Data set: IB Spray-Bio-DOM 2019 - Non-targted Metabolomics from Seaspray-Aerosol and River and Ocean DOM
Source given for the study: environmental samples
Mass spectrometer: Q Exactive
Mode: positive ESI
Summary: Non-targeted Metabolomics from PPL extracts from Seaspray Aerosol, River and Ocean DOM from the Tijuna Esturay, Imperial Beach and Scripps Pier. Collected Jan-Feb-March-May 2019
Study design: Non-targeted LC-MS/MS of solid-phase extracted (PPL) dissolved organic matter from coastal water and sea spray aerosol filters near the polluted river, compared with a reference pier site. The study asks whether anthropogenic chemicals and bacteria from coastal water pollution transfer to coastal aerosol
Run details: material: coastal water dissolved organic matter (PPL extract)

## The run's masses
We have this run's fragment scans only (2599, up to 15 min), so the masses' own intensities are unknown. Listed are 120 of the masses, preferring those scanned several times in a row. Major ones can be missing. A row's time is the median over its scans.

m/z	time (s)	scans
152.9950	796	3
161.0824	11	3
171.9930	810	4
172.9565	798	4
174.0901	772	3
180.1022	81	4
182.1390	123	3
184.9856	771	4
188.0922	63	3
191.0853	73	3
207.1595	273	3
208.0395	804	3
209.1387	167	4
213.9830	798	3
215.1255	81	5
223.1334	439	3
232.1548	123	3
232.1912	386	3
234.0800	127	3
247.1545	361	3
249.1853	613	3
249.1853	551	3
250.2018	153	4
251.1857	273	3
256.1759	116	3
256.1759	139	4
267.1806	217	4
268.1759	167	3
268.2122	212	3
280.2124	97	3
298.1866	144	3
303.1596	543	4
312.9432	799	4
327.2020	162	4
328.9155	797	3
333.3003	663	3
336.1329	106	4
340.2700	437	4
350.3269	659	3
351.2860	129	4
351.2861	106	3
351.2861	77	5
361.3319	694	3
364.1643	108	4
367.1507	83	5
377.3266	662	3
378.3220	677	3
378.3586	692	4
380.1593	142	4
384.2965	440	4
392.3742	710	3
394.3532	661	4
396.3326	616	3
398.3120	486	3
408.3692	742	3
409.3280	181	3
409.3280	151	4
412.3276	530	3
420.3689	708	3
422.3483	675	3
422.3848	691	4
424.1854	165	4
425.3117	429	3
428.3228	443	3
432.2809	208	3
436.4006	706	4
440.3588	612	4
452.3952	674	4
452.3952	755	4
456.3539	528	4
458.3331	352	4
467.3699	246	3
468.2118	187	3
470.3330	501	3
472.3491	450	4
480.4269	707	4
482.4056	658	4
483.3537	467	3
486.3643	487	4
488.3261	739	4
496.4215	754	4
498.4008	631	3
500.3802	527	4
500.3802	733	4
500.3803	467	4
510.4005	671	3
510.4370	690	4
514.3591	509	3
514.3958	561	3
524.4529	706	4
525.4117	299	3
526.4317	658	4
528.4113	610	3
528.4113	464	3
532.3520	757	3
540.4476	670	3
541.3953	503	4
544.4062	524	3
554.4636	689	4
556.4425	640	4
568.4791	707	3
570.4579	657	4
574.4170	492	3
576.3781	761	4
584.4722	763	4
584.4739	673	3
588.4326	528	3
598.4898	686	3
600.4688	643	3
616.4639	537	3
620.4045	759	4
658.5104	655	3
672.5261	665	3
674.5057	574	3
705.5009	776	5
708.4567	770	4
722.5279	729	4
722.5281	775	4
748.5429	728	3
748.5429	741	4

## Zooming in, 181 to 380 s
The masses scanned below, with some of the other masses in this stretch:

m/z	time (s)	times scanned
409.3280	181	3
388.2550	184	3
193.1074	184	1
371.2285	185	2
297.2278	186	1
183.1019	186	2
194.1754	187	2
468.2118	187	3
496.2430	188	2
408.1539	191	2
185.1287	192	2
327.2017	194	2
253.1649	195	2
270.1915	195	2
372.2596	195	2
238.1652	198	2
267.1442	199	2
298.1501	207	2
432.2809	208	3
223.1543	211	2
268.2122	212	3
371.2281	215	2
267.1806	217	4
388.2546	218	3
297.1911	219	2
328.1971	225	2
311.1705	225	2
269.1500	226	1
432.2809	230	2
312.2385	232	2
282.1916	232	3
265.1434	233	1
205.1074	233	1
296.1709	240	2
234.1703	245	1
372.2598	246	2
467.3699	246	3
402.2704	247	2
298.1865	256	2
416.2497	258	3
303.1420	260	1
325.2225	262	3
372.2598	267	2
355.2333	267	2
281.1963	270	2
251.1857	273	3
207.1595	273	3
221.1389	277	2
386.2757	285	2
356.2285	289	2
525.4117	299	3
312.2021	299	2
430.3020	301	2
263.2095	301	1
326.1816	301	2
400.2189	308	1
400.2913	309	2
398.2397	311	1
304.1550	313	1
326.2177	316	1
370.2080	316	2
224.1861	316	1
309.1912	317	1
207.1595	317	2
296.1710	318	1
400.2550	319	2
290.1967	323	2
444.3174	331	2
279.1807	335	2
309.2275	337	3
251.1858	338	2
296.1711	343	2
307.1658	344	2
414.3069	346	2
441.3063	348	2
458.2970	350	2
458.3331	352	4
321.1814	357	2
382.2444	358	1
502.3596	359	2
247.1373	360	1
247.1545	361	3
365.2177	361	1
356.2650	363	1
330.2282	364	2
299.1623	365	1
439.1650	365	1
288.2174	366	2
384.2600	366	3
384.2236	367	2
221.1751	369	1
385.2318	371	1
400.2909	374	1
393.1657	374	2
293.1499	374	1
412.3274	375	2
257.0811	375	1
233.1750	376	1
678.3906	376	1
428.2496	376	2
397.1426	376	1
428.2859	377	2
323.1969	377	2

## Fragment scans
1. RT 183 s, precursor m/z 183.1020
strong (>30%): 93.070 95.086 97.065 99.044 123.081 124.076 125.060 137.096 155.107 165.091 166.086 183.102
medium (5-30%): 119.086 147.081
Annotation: The ion is C10H15O3+. (p = 1.00).
Fragment ions:
- 93.070 = C7H9+ (loss of C3H6O3)
- 95.086 = C7H11+ (loss of C3H4O3)
- 97.065 = C6H9O+ (loss of C4H6O2)
- 99.044 = C5H7O2+ (loss of C5H8O)
- 119.086 = C9H11+ (loss of CH2O2 + H2O)
- 123.081 = C8H11O+ (loss of C2H4O2)
- 125.060 = C7H9O2+ (loss of C3H6O)
- 137.096 = C9H13O+ (loss of CH2O2)
- 147.081 = C10H11O+ (loss of 2 H2O)
- 155.107 = C9H15O2+ (loss of CO)
- 165.091 = C10H13O2+ (loss of H2O)
- 183.102 = C10H15O3+ (precursor)

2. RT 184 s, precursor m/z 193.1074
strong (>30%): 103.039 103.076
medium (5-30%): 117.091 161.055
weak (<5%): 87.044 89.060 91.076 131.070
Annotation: Ion C8H17O5+, likely [M+H]+ of C8H16O5; structure open. (p = 0.94).
Fragment ions:
- 89.060 = C4H9O2+
- 91.076 = C4H11O2+
- 103.039 = C4H7O3+ (loss of C4H10O2)
- 103.076 = C5H11O2+ (loss of C3H6O3)
- 117.091 = C6H13O2+ (loss of C2H4O3)
- 131.070 = C6H11O3+ (loss of C2H6O2)

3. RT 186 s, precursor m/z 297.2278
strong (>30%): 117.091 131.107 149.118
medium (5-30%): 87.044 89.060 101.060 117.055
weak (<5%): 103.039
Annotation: The ion is C14H33O6+. (p = 0.98).
Fragment ions:
- 87.044 = C4H7O2+
- 89.060 = C4H9O2+
- 101.060 = C5H9O2+
- 117.055 = C5H9O3+
- 117.091 = C6H13O2+
- 131.107 = C7H15O2+
- 149.118 = C7H17O3+

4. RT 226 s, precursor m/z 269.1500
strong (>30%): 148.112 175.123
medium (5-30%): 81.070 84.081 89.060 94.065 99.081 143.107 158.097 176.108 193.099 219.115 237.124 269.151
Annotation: Ion C13H21N2O4+, likely [M+H]+ of C13H20N2O4; structure open. (p = 0.85).
Ranked candidates for C13H20N2O4 [M+H]+:
- COCc1ccc(C=O)n1CCCCC(N)C(=O)O (in silico), p=0.15
- COC(=O)C(N)CCCCn1c(C=O)ccc1CO (in silico), p=0.05
- none of these, p=0.80
Fragment ions:
- 81.070 = C6H9+
- 84.081 = C5H10N+
- 89.060 = C4H9O2+
- 94.065 = C6H8N+
- 99.081 = C6H11O+
- 143.107 = C8H15O2+
- 148.112 = C10H14N+
- 158.097 = C11H12N+
- 175.123 = C11H15N2+ (loss of C2H6O4)
- 176.108 = C11H14NO+ (loss of C2H7NO3)
- 237.124 = C12H17N2O3+ (loss of CH4O)
- 269.151 = C13H21N2O4+ (precursor)

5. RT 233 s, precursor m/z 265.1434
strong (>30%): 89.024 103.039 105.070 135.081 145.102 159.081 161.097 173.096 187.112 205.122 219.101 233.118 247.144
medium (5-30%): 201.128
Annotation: Mass differences fit CH4O to 233.118, C2H6O to 219.101, C2H4O2 to 205.122, CH2O2 + H2O to 201.128. Fragments with one fitting formula: 145.102 C11H13+, 135.081 C9H11O+, 105.070 C8H9+, 103.039 C4H7O3+, 89.024 C3H5O3+.

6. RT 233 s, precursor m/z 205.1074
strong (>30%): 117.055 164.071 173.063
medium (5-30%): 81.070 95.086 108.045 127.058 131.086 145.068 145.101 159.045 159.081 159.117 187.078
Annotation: Tentative composition C9H17O5+. Another ion of the same compound would help confirm this.

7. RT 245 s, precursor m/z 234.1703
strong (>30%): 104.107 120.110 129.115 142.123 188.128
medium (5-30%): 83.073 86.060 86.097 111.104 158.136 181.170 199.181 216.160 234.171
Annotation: Ion C11H24NO4+, likely [M+H]+ of C11H23NO4; structure open. (p = 0.81).
Ranked candidates for C11H23NO4 [M+H]+:
- N-(3-ethoxypropyl)-2,4-dihydroxy-3,3-dimethylbutanamide, CCOCCCNC(=O)C(O)C(C)(C)CO, p=0.29
- none of these, p=0.71
Fragment ions:
- 86.060 = C4H8NO+
- 86.097 = C5H12N+
- 104.107 = C5H14NO+
- 142.123 = C8H16NO+ (loss of C3H8O3)
- 188.128 = C9H18NO3+ (loss of C2H6O)
- 216.160 = C11H22NO3+ (loss of H2O)
- 234.171 = C11H24NO4+ (precursor)

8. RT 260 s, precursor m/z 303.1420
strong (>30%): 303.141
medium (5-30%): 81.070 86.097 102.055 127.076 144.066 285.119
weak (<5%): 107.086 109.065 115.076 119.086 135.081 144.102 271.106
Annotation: Fragments with one fitting formula: 144.102 C7H14NO2+, 144.066 C6H10NO3+, 135.081 C9H11O+, 127.076 C7H11O2+, 119.086 C9H11+, 115.076 C6H11O2+, 109.065 C7H9O+, 107.086 C8H11+, 102.055 C4H8NO2+, 86.097 C5H12N+, 81.070 C6H9+.

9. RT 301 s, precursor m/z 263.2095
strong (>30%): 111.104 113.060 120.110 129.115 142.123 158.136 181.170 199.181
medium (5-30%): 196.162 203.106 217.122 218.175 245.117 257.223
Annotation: Fragments with one fitting formula: 142.123 C8H16NO+.

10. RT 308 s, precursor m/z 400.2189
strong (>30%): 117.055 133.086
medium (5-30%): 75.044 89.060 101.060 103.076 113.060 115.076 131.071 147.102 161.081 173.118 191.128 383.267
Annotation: Ion C16H34NO10+, likely [M+NH4]+ of C16H30O10; structure open. (p = 0.71).
Fragment ions:
- 75.044 = C3H7O2+
- 89.060 = C4H9O2+
- 101.060 = C5H9O2+
- 103.076 = C5H11O2+
- 113.060 = C6H9O2+
- 115.076 = C6H11O2+
- 117.055 = C5H9O3+
- 131.071 = C6H11O3+
- 147.102 = C7H15O3+
- 161.081 = C7H13O4+
- 173.118 = C9H17O3+
- 191.128 = C9H19O4+

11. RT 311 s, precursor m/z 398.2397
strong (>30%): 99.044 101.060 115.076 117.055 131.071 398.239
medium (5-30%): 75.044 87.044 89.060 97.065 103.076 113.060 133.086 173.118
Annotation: Ion C17H36NO9+, likely [M+NH4]+ of C17H32O9; structure open. This scan alone may not settle the call. (p = 0.84).
Ranked candidates for C17H32O9 [M+NH4]+:
- O=C(O)CCCCCC(=O)OCCOCCOCCOCCOCCO (in silico), p=0.13
- none of these, p=0.87
Fragment ions:
- 75.044 = C3H7O2+
- 87.044 = C4H7O2+
- 89.060 = C4H9O2+
- 97.065 = C6H9O+
- 99.044 = C5H7O2+
- 101.060 = C5H9O2+
- 103.076 = C5H11O2+
- 113.060 = C6H9O2+
- 115.076 = C6H11O2+
- 117.055 = C5H9O3+
- 131.071 = C6H11O3+
- 173.118 = C9H17O3+
- 398.239 = C17H36NO9+ (precursor)

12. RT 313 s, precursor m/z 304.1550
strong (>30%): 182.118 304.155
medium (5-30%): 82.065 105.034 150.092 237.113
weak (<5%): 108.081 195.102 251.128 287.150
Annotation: C17H21NO4, seen as [M+H]+. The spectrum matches Cocaine, COC(=O)C1C(OC(=O)c2ccccc2)CC2CCC1N2C (MSI level 2). Belongs to Benzene and substituted derivatives.
Fragment ions:
- 82.065 = C5H8N+
- 105.034 = C7H5O+ benzoyl
- 108.081 = C7H10N+
- 150.092 = C9H12NO+
- 182.118 = C10H16NO2+ (*C1CC2CCC(C1C(=O)OC)N2C)
- 304.155 = C17H22NO4+ (precursor)

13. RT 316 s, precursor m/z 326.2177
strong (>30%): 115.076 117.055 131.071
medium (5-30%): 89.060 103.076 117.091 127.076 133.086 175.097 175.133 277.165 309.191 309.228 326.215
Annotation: Ion C14H32NO7+, likely [M+NH4]+ of C14H28O7; structure open. (p = 0.94).
Fragment ions:
- 89.060 = C4H9O2+
- 103.076 = C5H11O2+
- 115.076 = C6H11O2+
- 117.055 = C5H9O3+
- 117.091 = C6H13O2+
- 127.076 = C7H11O2+
- 131.071 = C6H11O3+
- 175.097 = C8H15O4+
- 175.133 = C9H19O3+
- 277.165 = C13H25O6+
- 309.191 = C14H29O7+ (loss of NH3)
- 326.215 = C14H32NO7+ (precursor)

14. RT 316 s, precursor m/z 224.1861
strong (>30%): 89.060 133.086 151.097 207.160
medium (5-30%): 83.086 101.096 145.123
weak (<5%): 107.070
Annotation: Best structure, with high confidence: Triethylene glycol monobutyl ether, CCCCOCCOCCOCCO (C10H22O4, [M+NH4]+). (p = 0.96). Class: Organooxygen compounds.
Ranked candidates for C10H22O4 [M+NH4]+:
- Triethylene glycol monobutyl ether, CCCCOCCOCCOCCO, p=0.96
- none of these, p=0.04
Fragment ions:
- 83.086 = C6H11+
- 89.060 = C4H9O2+ (*CCOCCO)
- 101.096 = C6H13O+ (*CCOCCCC)
- 145.123 = C8H17O2+ (*CCOCCOCCCC)
- 151.097 = C6H15O4+ (*OCCOCCOCCO)
- 207.160 = C10H23O4+ (loss of NH3)

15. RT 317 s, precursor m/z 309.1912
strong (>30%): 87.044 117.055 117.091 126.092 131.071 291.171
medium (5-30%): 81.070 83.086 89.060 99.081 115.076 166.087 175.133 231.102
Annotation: Elutes with scan 13, and the two masses fit one molecule, C14H28O7, as [M+NH4]+ there and [M+H]+ here. That would make the ion C14H29O7+.
Fragment ions:
- 81.070 = C6H9+
- 83.086 = C6H11+
- 87.044 = C4H7O2+
- 89.060 = C4H9O2+
- 99.081 = C6H11O+
- 115.076 = C6H11O2+
- 117.055 = C5H9O3+
- 117.091 = C6H13O2+
- 131.071 = C6H11O3+
- 175.133 = C9H19O3+

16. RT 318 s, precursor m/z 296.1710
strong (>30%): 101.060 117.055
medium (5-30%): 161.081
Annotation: Ion C12H26NO7+, likely [M+NH4]+ of C12H22O7; structure open. (p = 0.94).
Fragment ions:
- 101.060 = C5H9O2+
- 117.055 = C5H9O3+
- 161.081 = C7H13O4+

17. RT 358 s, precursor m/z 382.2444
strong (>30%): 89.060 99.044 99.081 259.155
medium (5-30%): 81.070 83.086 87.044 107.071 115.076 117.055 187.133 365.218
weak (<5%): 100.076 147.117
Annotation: Ion C17H36NO8+, likely [M+NH4]+ of C17H32O8; structure open. (p = 0.94).
Fragment ions:
- 81.070 = C6H9+
- 83.086 = C6H11+
- 87.044 = C4H7O2+
- 89.060 = C4H9O2+
- 99.044 = C5H7O2+
- 99.081 = C6H11O+
- 107.071 = C4H11O3+
- 115.076 = C6H11O2+
- 117.055 = C5H9O3+
- 187.133 = C10H19O3+
- 365.218 = C17H33O8+ (loss of NH3)

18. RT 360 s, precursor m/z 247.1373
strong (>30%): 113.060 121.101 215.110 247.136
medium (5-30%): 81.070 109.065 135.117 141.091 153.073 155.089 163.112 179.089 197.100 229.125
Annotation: Tentative composition C12H23O3S+. This scan alone may not settle the call. (p = 0.79).
Fragment ions:
- 81.070 = C6H9+
- 109.065 = C7H9O+
- 113.060 = C6H9O2+
- 121.101 = C9H13+
- 135.117 = C10H15+
- 141.091 = C8H13O2+
- 153.073 = C9H13S+
- 155.089 = C9H15S+ (loss of C3H8O3)
- 163.112 = C11H15O+
- 179.089 = C11H15S+
- 197.100 = C11H17OS+
- 215.110 = C11H19O2S+ (loss of CH4O)
- 229.125 = C12H21O2S+ (loss of H2O)
- 247.136 = C12H23O3S+ (precursor)

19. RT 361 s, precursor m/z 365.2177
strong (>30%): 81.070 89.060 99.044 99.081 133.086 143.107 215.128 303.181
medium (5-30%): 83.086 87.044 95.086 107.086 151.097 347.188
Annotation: Comes out with scan 17, and together they fit one molecule, C17H32O8, as [M+NH4]+ there and [M+H]+ here. So this ion is probably C17H33O8+.
Fragment ions:
- 81.070 = C6H9+
- 83.086 = C6H11+
- 87.044 = C4H7O2+
- 89.060 = C4H9O2+
- 95.086 = C7H11+
- 99.044 = C5H7O2+
- 99.081 = C6H11O+
- 107.086 = C8H11+
- 143.107 = C8H15O2+
- 151.097 = C6H15O4+
- 215.128 = C11H19O4+
- 303.181 = C15H27O6+ (loss of C2H6O2)

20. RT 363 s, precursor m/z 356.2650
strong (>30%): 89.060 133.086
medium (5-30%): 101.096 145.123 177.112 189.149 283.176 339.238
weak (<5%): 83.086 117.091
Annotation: [M+NH4]+ of C16H34O7, probably CCCCOCCOCCOCCOCCOCCOCCO. (p = 0.70). Class: Organooxygen compounds.
Ranked candidates for C16H34O7 [M+NH4]+:
- CCCCOCCOCCOCCOCCOCCOCCO, p=0.70
- CC(C)COCCOCCOCCOCCOCCOCCO, p=0.03
- none of these, p=0.27
Fragment ions:
- 89.060 = C4H9O2+ (*CCOCCO)
- 101.096 = C6H13O+ (*CCOCCCC)
- 145.123 = C8H17O2+ (*CCOCCOCCCC)
- 177.112 = C8H17O4+ (*CCOCCOCCOCCO)
- 189.149 = C10H21O3+ (*CCOCCOCCOCCCC)
- 283.176 = C12H27O7+ (*OCCOCCOCCOCCOCCOCCO)
- 339.238 = C16H35O7+ (loss of NH3)

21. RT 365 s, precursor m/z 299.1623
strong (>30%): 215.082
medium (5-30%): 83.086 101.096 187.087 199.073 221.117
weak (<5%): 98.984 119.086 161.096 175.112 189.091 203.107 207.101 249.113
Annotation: Tentative composition C12H28O6P+.

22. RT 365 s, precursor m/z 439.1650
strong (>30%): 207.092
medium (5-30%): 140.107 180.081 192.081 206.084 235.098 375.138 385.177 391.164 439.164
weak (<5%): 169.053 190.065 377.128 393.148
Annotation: Tentatively CC(O)CCc1nc(Cl)c(CO)n1Cc1ccc(-c2ccccc2-c2nn[nH]n2)cc1 or a related isomer (C22H23ClN6O2, [M+H]+). (p = 0.52).
Ranked candidates for C22H23ClN6O2 [M+H]+:
- CC(O)CCc1nc(Cl)c(CO)n1Cc1ccc(-c2ccccc2-c2nn[nH]n2)cc1, p=0.31
- CCCC(O)c1nc(Cl)c(CO)n1Cc1ccc(-c2ccccc2-c2nn[nH]n2)cc1, p=0.06
- none of these, p=0.63
Fragment ions:
- 140.107 = C8H14NO+
- 180.081 = C13H10N+
- 192.081 = C14H10N+
- 207.092 = C14H11N2+
- 235.098 = C14H11N4+
- 377.128 = C20H18ClN6+ (loss of C2H6O2)
- 385.177 = C22H21N6O+
- 439.164 = C22H24ClN6O2+ (precursor)

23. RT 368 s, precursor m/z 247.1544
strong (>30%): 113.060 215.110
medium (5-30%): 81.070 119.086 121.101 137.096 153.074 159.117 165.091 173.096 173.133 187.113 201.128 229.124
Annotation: Ion C12H23O5+, likely [M+H]+ of C12H22O5; structure open. (p = 0.82).
Fragment ions:
- 81.070 = C6H9+
- 113.060 = C6H9O2+
- 119.086 = C9H11+
- 121.101 = C9H13+
- 137.096 = C9H13O+
- 165.091 = C10H13O2+

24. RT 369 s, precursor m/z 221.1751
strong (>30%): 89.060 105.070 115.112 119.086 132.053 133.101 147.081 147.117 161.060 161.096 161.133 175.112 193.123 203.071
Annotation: Ion C11H25O4+, likely [M+H]+ of C11H24O4; structure open. Much of the strong signal is not assigned to this ion.

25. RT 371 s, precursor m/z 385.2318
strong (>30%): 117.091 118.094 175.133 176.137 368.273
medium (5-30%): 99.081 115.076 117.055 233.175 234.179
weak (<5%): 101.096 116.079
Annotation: Fragments with one fitting formula: 117.091 C6H13O2+, 117.055 C5H9O3+, 115.076 C6H11O2+, 99.081 C6H11O+.

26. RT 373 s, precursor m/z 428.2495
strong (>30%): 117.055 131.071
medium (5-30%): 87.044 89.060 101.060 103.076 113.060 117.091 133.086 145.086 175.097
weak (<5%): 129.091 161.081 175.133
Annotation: Ion C18H38NO10+, likely [M+NH4]+ of C18H34O10; structure open. (p = 0.83). Class: Carboxylic acids and derivatives.
Ranked candidates for C18H34O10 [M+NH4]+:
- CCOC(=O)COCCOCCOCCOCCOCCOCC(=O)OCC, p=0.23
- COC(=O)CCOCCOCCOCCOCCOCCOCCC(=O)OC, p=0.08
- O=CCOCCOCCOCCOCCOCCOCCOCCOCC=O, p=0.06
- CCOC(=O)CCOCCOCCOCCOCCOCCOCC(=O)OC, p=0.03
- none of these, p=0.60
Fragment ions:
- 87.044 = C4H7O2+
- 89.060 = C4H9O2+
- 101.060 = C5H9O2+
- 103.076 = C5H11O2+
- 113.060 = C6H9O2+
- 117.055 = C5H9O3+
- 117.091 = C6H13O2+
- 129.091 = C7H13O2+
- 131.071 = C6H11O3+
- 145.086 = C7H13O3+
- 161.081 = C7H13O4+
- 175.097 = C8H15O4+
- 175.133 = C9H19O3+

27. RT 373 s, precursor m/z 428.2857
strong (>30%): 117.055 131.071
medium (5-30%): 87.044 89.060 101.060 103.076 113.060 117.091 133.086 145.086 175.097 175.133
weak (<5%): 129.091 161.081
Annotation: Ion C19H42NO9+, likely [M+NH4]+ of C19H38O9; structure open. (p = 0.85).
Ranked candidates for C19H38O9 [M+NH4]+:
- COC(=O)CCOCCOCCOCCOCCOCCOCCOC(C)C, p=0.18
- CCOCCOCCOCCOCCOCCOCCOCCC(=O)OCC, p=0.14
- none of these, p=0.68
Fragment ions:
- 87.044 = C4H7O2+
- 89.060 = C4H9O2+
- 101.060 = C5H9O2+
- 103.076 = C5H11O2+
- 113.060 = C6H9O2+
- 117.055 = C5H9O3+
- 117.091 = C6H13O2+
- 131.071 = C6H11O3+
- 145.086 = C7H13O3+
- 161.081 = C7H13O4+
- 175.097 = C8H15O4+
- 175.133 = C9H19O3+

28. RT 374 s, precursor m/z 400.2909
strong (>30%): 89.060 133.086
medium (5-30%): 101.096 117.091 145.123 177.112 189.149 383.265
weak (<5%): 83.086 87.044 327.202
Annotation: [M+NH4]+ of C18H38O8, probably CCCCOCCOCCOCCOCCOCCOCCOCCO. (p = 0.72). Class: Organooxygen compounds.
Ranked candidates for C18H38O8 [M+NH4]+:
- CCCCOCCOCCOCCOCCOCCOCCOCCO, p=0.72
- none of these, p=0.28
Fragment ions:
- 83.086 = C6H11+
- 89.060 = C4H9O2+ (*CCOCCO)
- 101.096 = C6H13O+ (*CCOCCCC)
- 117.091 = C6H13O2+ (*OCCOCCCC)
- 145.123 = C8H17O2+ (*CCOCCOCCCC)
- 177.112 = C8H17O4+ (*CCOCCOCCOCCO)
- 189.149 = C10H21O3+ (*CCOCCOCCOCCCC)
- 327.202 = C14H31O8+ (*OCCOCCOCCOCCOCCOCCOCCO)
- 383.265 = C18H39O8+ (loss of NH3)

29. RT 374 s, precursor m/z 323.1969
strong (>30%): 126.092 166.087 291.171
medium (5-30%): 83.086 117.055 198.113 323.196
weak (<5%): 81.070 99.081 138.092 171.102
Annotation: Ion C17H27N2O4+, likely [M+H]+ of C17H26N2O4; structure open. (p = 0.72).
Fragment ions:
- 81.070 = C6H9+
- 83.086 = C6H11+
- 117.055 = C5H9O3+
- 126.092 = C7H12NO+
- 138.092 = C8H12NO+
- 166.087 = C9H12NO2+
- 198.113 = C10H16NO3+
- 291.171 = C16H23N2O3+ (loss of CH4O)
- 323.196 = C17H27N2O4+ (precursor)

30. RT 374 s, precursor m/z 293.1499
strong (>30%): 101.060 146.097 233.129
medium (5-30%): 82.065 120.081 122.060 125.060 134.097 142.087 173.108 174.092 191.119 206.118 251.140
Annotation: Tentative composition C15H21N2O4+. (p = 0.79).
Fragment ions:
- 82.065 = C5H8N+
- 101.060 = C5H9O2+
- 120.081 = C8H10N+
- 122.060 = C7H8NO+
- 125.060 = C7H9O2+
- 134.097 = C9H12N+
- 142.087 = C7H12NO2+
- 146.097 = C10H12N+
- 173.108 = C11H13N2+
- 174.092 = C11H12NO+
- 191.119 = C11H15N2O+
- 206.118 = C12H16NO2+ (loss of C3H5NO2)
- 233.129 = C13H17N2O2+ (loss of C2H4O2)
- 251.140 = C13H19N2O3+ (loss of C2H2O)

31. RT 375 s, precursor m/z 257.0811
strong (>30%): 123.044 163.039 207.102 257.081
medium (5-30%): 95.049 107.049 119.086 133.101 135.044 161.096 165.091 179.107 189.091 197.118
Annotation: [M+H]+ of C15H12O4, probably Dihydrodaidzein, O=C1c2ccc(O)cc2OCC1c1ccc(O)cc1. (p = 0.75).
Ranked candidates for C15H12O4 [M+H]+:
- Dihydrodaidzein, O=C1c2ccc(O)cc2OCC1c1ccc(O)cc1, p=0.75
- 5-hydroxy-3-(4-hydroxyphenyl)-2,3-dihydrochromen-4-one, O=C1c2c(O)cccc2OCC1c1ccc(O)cc1, p=0.04
- none of these, p=0.21
Fragment ions:
- 95.049 = C6H7O+ (*c1ccc(O)cc1)
- 107.049 = C7H7O+
- 123.044 = C7H7O2+
- 135.044 = C8H7O2+
- 163.039 = C9H7O3+ (*C1COc2cc(O)ccc2C1=O)
- 257.081 = C15H13O4+ (precursor)

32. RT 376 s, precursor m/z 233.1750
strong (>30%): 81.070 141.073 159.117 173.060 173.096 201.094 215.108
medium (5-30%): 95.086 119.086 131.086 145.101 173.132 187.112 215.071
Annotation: The ion is C12H25O4+. This scan alone may not settle the call.

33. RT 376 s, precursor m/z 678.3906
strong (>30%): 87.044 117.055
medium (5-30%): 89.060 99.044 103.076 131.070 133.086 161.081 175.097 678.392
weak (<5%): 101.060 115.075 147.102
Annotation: Tentatively COC(=O)CCOCCOCCOCCOCCOCCOCCOCCOCCOCCOCCOCCOCC(=O)OC or a related isomer (C29H56O16, [M+NH4]+). (p = 0.50). Class: Carboxylic acids and derivatives.
Ranked candidates for C29H56O16 [M+NH4]+:
- COC(=O)CCOCCOCCOCCOCCOCCOCCOCCOCCOCCOCCOCCOCC(=O)OC, p=0.37
- COC(=O)CCOCCOCCOCCOCCOCCOCCOCCOCCOCCOCCOCCOCCC(=O)O, p=0.25
- CC(=O)OCCOCCOCCOCCOCCOCCOCCOCCOCCOCCOCCOCCOCCC(=O)O, p=0.07
- COC(=O)COCCOCCOCCOCCOCCOCCOCCOCCOCCOCCOCCOCCOC(C)=O, p=0.04
- none of these, p=0.27
Fragment ions:
- 87.044 = C4H7O2+
- 89.060 = C4H9O2+
- 99.044 = C5H7O2+
- 103.076 = C5H11O2+
- 117.055 = C5H9O3+
- 131.070 = C6H11O3+
- 161.081 = C7H13O4+
- 175.097 = C8H15O4+
- 678.392 = C29H60NO16+ (precursor)

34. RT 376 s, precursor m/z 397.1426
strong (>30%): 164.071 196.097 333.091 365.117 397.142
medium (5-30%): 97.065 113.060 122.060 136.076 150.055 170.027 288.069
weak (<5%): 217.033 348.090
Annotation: Mass differences fit CH4O to 365.117. Fragments with one fitting formula: 136.076 C8H10NO+, 122.060 C7H8NO+, 113.060 C6H9O2+, 97.065 C6H9O+. Ranked ion formulas (unconfirmed): C18H25N2O6S+, score 0.31.

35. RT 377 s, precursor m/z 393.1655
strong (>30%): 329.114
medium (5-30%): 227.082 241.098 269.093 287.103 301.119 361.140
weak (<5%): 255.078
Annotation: Ion C19H25N2O7+, likely [M+H]+ of C19H24N2O7; structure open. (p = 0.89).
Fragment ions:
- 227.082 = C13H11N2O2+
- 241.098 = C14H13N2O2+
- 287.103 = C15H15N2O4+
- 301.119 = C16H17N2O4+ (loss of C3H8O3)
- 329.114 = C17H17N2O5+
- 361.140 = C18H21N2O6+ (loss of CH4O)

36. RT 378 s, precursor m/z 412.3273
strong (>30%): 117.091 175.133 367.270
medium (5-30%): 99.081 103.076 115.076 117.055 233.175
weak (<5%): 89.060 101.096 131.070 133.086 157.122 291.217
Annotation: Tentative composition C20H46NO7+. (p = 0.59).
Ranked candidates for C20H42O7 [M+NH4]+:
- CCOCC(C)OCC(C)OCC(C)OCC(C)OCC(C)OCC(C)O, p=0.32
- CCOC(C)COC(C)COC(C)COC(C)COC(C)COC(C)CO, p=0.15
- none of these, p=0.53
Fragment ions:
- 99.081 = C6H11O+
- 101.096 = C6H13O+
- 103.076 = C5H11O2+
- 115.076 = C6H11O2+
- 117.055 = C5H9O3+
- 117.091 = C6H13O2+
- 175.133 = C9H19O3+
- 367.270 = C18H39O7+ (loss of C2H7N)

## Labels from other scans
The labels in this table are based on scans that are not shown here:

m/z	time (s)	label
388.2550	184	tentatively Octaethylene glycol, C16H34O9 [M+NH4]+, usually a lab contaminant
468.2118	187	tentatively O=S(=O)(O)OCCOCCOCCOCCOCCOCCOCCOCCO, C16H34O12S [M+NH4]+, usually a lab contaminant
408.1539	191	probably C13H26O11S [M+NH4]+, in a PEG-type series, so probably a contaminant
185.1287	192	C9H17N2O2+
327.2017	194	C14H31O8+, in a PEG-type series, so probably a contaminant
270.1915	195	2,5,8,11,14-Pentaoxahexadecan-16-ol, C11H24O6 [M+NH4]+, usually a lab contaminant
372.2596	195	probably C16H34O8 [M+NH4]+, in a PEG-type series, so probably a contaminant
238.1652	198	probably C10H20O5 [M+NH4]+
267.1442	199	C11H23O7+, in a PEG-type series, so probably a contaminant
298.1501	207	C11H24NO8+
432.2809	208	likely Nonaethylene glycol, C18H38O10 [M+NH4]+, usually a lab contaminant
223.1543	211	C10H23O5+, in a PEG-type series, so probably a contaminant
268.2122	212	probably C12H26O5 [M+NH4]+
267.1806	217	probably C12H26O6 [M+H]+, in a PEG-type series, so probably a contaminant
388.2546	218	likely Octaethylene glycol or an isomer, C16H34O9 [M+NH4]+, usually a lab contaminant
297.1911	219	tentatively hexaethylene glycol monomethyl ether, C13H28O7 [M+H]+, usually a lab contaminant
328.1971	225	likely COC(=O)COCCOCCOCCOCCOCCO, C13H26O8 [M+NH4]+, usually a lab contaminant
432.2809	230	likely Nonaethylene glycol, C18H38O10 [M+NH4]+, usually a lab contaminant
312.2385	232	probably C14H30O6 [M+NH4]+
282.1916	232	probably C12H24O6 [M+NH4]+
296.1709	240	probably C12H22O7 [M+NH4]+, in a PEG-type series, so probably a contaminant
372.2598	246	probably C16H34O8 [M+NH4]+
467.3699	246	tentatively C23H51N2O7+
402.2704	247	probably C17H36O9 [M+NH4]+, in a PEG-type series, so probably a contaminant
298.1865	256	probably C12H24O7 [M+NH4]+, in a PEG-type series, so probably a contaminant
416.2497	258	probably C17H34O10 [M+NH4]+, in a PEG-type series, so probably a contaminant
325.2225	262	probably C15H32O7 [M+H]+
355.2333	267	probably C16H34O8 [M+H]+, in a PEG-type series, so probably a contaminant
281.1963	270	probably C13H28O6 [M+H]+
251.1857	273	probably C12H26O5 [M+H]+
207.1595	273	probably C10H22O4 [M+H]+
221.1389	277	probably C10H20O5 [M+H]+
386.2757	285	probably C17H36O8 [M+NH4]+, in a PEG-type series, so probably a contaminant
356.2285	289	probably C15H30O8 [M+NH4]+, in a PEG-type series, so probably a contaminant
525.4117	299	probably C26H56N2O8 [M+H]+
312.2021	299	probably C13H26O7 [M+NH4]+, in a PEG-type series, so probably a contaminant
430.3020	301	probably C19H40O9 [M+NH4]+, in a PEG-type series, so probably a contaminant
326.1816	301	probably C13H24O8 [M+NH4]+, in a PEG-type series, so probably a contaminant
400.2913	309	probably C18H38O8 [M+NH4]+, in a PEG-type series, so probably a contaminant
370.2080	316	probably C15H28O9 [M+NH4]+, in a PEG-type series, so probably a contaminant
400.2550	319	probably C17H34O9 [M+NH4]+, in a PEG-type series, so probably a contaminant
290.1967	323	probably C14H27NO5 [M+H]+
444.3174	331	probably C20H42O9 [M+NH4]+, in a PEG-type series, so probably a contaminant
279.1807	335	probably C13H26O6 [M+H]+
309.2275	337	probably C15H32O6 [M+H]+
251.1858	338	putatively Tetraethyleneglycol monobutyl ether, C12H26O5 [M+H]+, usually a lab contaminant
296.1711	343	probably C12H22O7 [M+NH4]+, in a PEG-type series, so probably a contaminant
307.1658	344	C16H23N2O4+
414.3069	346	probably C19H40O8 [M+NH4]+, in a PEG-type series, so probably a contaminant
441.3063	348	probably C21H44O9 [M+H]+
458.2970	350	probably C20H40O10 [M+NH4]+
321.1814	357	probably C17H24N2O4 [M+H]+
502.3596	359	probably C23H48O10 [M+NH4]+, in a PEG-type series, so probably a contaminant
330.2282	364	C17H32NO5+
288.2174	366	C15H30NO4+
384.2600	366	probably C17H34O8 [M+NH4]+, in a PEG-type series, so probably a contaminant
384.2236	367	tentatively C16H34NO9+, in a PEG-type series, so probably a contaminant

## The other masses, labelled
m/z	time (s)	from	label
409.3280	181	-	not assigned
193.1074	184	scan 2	probably C8H16O5 [M+H]+
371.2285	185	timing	probably [M+H]+ of the molecule that gives 388.2550 (tentatively Octaethylene glycol), usually a lab contaminant
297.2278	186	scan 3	C14H33O6+
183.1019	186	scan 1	C10H15O3+
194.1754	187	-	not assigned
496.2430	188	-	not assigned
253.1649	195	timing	probably [M+H]+ of the molecule that gives 270.1915 (2,5,8,11,14-Pentaoxahexadecan-16-ol), usually a lab contaminant
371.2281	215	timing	probably [M+H]+ of the molecule that gives 388.2546 (likely Octaethylene glycol or an isomer), usually a lab contaminant
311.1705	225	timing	probably [M+H]+ of the molecule that gives 328.1971 (likely COC(=O)COCCOCCOCCOCCOCCO), usually a lab contaminant
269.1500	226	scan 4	probably C13H20N2O4 [M+H]+
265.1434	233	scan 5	not assigned
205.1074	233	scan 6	tentatively C9H17O5+
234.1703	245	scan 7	probably C11H23NO4 [M+H]+
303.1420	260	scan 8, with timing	probably [M+Na]+ of the molecule that gives 298.1865 (C12H24O7), in a PEG-type series, so probably a contaminant
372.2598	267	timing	probably [M+NH4]+ of the molecule that gives 355.2333 (C16H34O8), in a PEG-type series, so probably a contaminant
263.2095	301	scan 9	not assigned
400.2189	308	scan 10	probably C16H30O10 [M+NH4]+, in a PEG-type series, so probably a contaminant
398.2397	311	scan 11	probably C17H32O9 [M+NH4]+
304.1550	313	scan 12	putatively Cocaine, C17H21NO4 [M+H]+
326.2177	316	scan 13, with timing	probably [M+NH4]+ of the molecule that gives 309.1912 (C14H28O7)
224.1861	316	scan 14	Triethylene glycol monobutyl ether, C10H22O4 [M+NH4]+, usually a lab contaminant
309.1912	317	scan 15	probably C14H28O7 [M+H]+
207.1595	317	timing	probably [M+H]+ of the molecule that gives 224.1861 (Triethylene glycol monobutyl ether), usually a lab contaminant
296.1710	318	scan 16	probably C12H22O7 [M+NH4]+
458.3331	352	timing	probably [M+NH4]+ of the molecule that gives 441.3063 (C21H44O9)
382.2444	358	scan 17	probably C17H32O8 [M+NH4]+
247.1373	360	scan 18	tentatively C12H23O3S+
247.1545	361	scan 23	probably C12H22O5 [M+H]+
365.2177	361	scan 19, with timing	probably [M+H]+ of the molecule that gives 382.2444 (C17H32O8)
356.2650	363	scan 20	likely CCCCOCCOCCOCCOCCOCCOCCO, C16H34O7 [M+NH4]+, usually a lab contaminant
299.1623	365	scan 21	tentatively C12H28O6P+
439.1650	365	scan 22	tentatively CC(O)CCc1nc(Cl)c(CO)n1Cc1ccc(-c2ccccc2-c2nn[nH]n2)cc1 or an isomer, C22H23ClN6O2 [M+H]+
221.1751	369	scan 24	probably C11H24O4 [M+H]+ (the spectrum may be mixed)
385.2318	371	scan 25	not assigned
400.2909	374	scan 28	likely CCCCOCCOCCOCCOCCOCCOCCOCCO, C18H38O8 [M+NH4]+, usually a lab contaminant
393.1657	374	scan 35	probably C19H24N2O7 [M+H]+
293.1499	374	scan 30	tentatively C15H21N2O4+
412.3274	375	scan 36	tentatively C20H46NO7+
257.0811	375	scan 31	likely Dihydrodaidzein, C15H12O4 [M+H]+
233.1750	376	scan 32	probably C12H25O4+
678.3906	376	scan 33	tentatively COC(=O)CCOCCOCCOCCOCCOCCOCCOCCOCCOCCOCCOCCOCC(=O)OC or an isomer, C29H56O16 [M+NH4]+, usually a lab contaminant
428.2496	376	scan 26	probably C18H34O10 [M+NH4]+, in a PEG-type series, so probably a contaminant
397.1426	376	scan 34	not assigned
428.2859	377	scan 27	probably C19H38O9 [M+NH4]+, in a PEG-type series, so probably a contaminant
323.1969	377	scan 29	probably C17H26N2O4 [M+H]+

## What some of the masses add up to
- At 184 s, 2 masses probably come from one molecule, tentatively Octaethylene glycol (C16H34O9), usually a lab contaminant: 388.2550 [M+NH4]+ and 371.2285 [M+H]+.
- At 195 s, 2 masses probably come from one molecule, 2,5,8,11,14-Pentaoxahexadecan-16-ol (C11H24O6), usually a lab contaminant: 270.1915 [M+NH4]+ and 253.1649 [M+H]+.
- At 218 s, 2 masses probably come from one molecule, likely Octaethylene glycol or an isomer (C16H34O9), usually a lab contaminant: 388.2546 [M+NH4]+ and 371.2281 [M+H]+.
- At 225 s, 2 masses probably come from one molecule, likely COC(=O)COCCOCCOCCOCCOCCO (C13H26O8), usually a lab contaminant: 328.1971 [M+NH4]+ and 311.1705 [M+H]+.
- At 256 s, 2 masses probably come from one molecule, C12H24O7, in a PEG-type series, so probably a contaminant: 298.1865 [M+NH4]+ and 303.1420 [M+Na]+.
- At 267 s, 2 masses probably come from one molecule, C16H34O8, in a PEG-type series, so probably a contaminant: 355.2333 [M+H]+ and 372.2598 [M+NH4]+.
- At 316 s, 2 masses probably come from one molecule, Triethylene glycol monobutyl ether (C10H22O4), usually a lab contaminant: 224.1861 [M+NH4]+ and 207.1595 [M+H]+.
- At 317 s, 2 masses probably come from one molecule, C14H28O7: 309.1912 [M+H]+ and 326.2177 [M+NH4]+.
- At 348 s, 2 masses probably come from one molecule, C21H44O9: 441.3063 [M+H]+ and 458.3331 [M+NH4]+.
- At 358 s, 2 masses probably come from one molecule, C17H32O8: 382.2444 [M+NH4]+ and 365.2177 [M+H]+.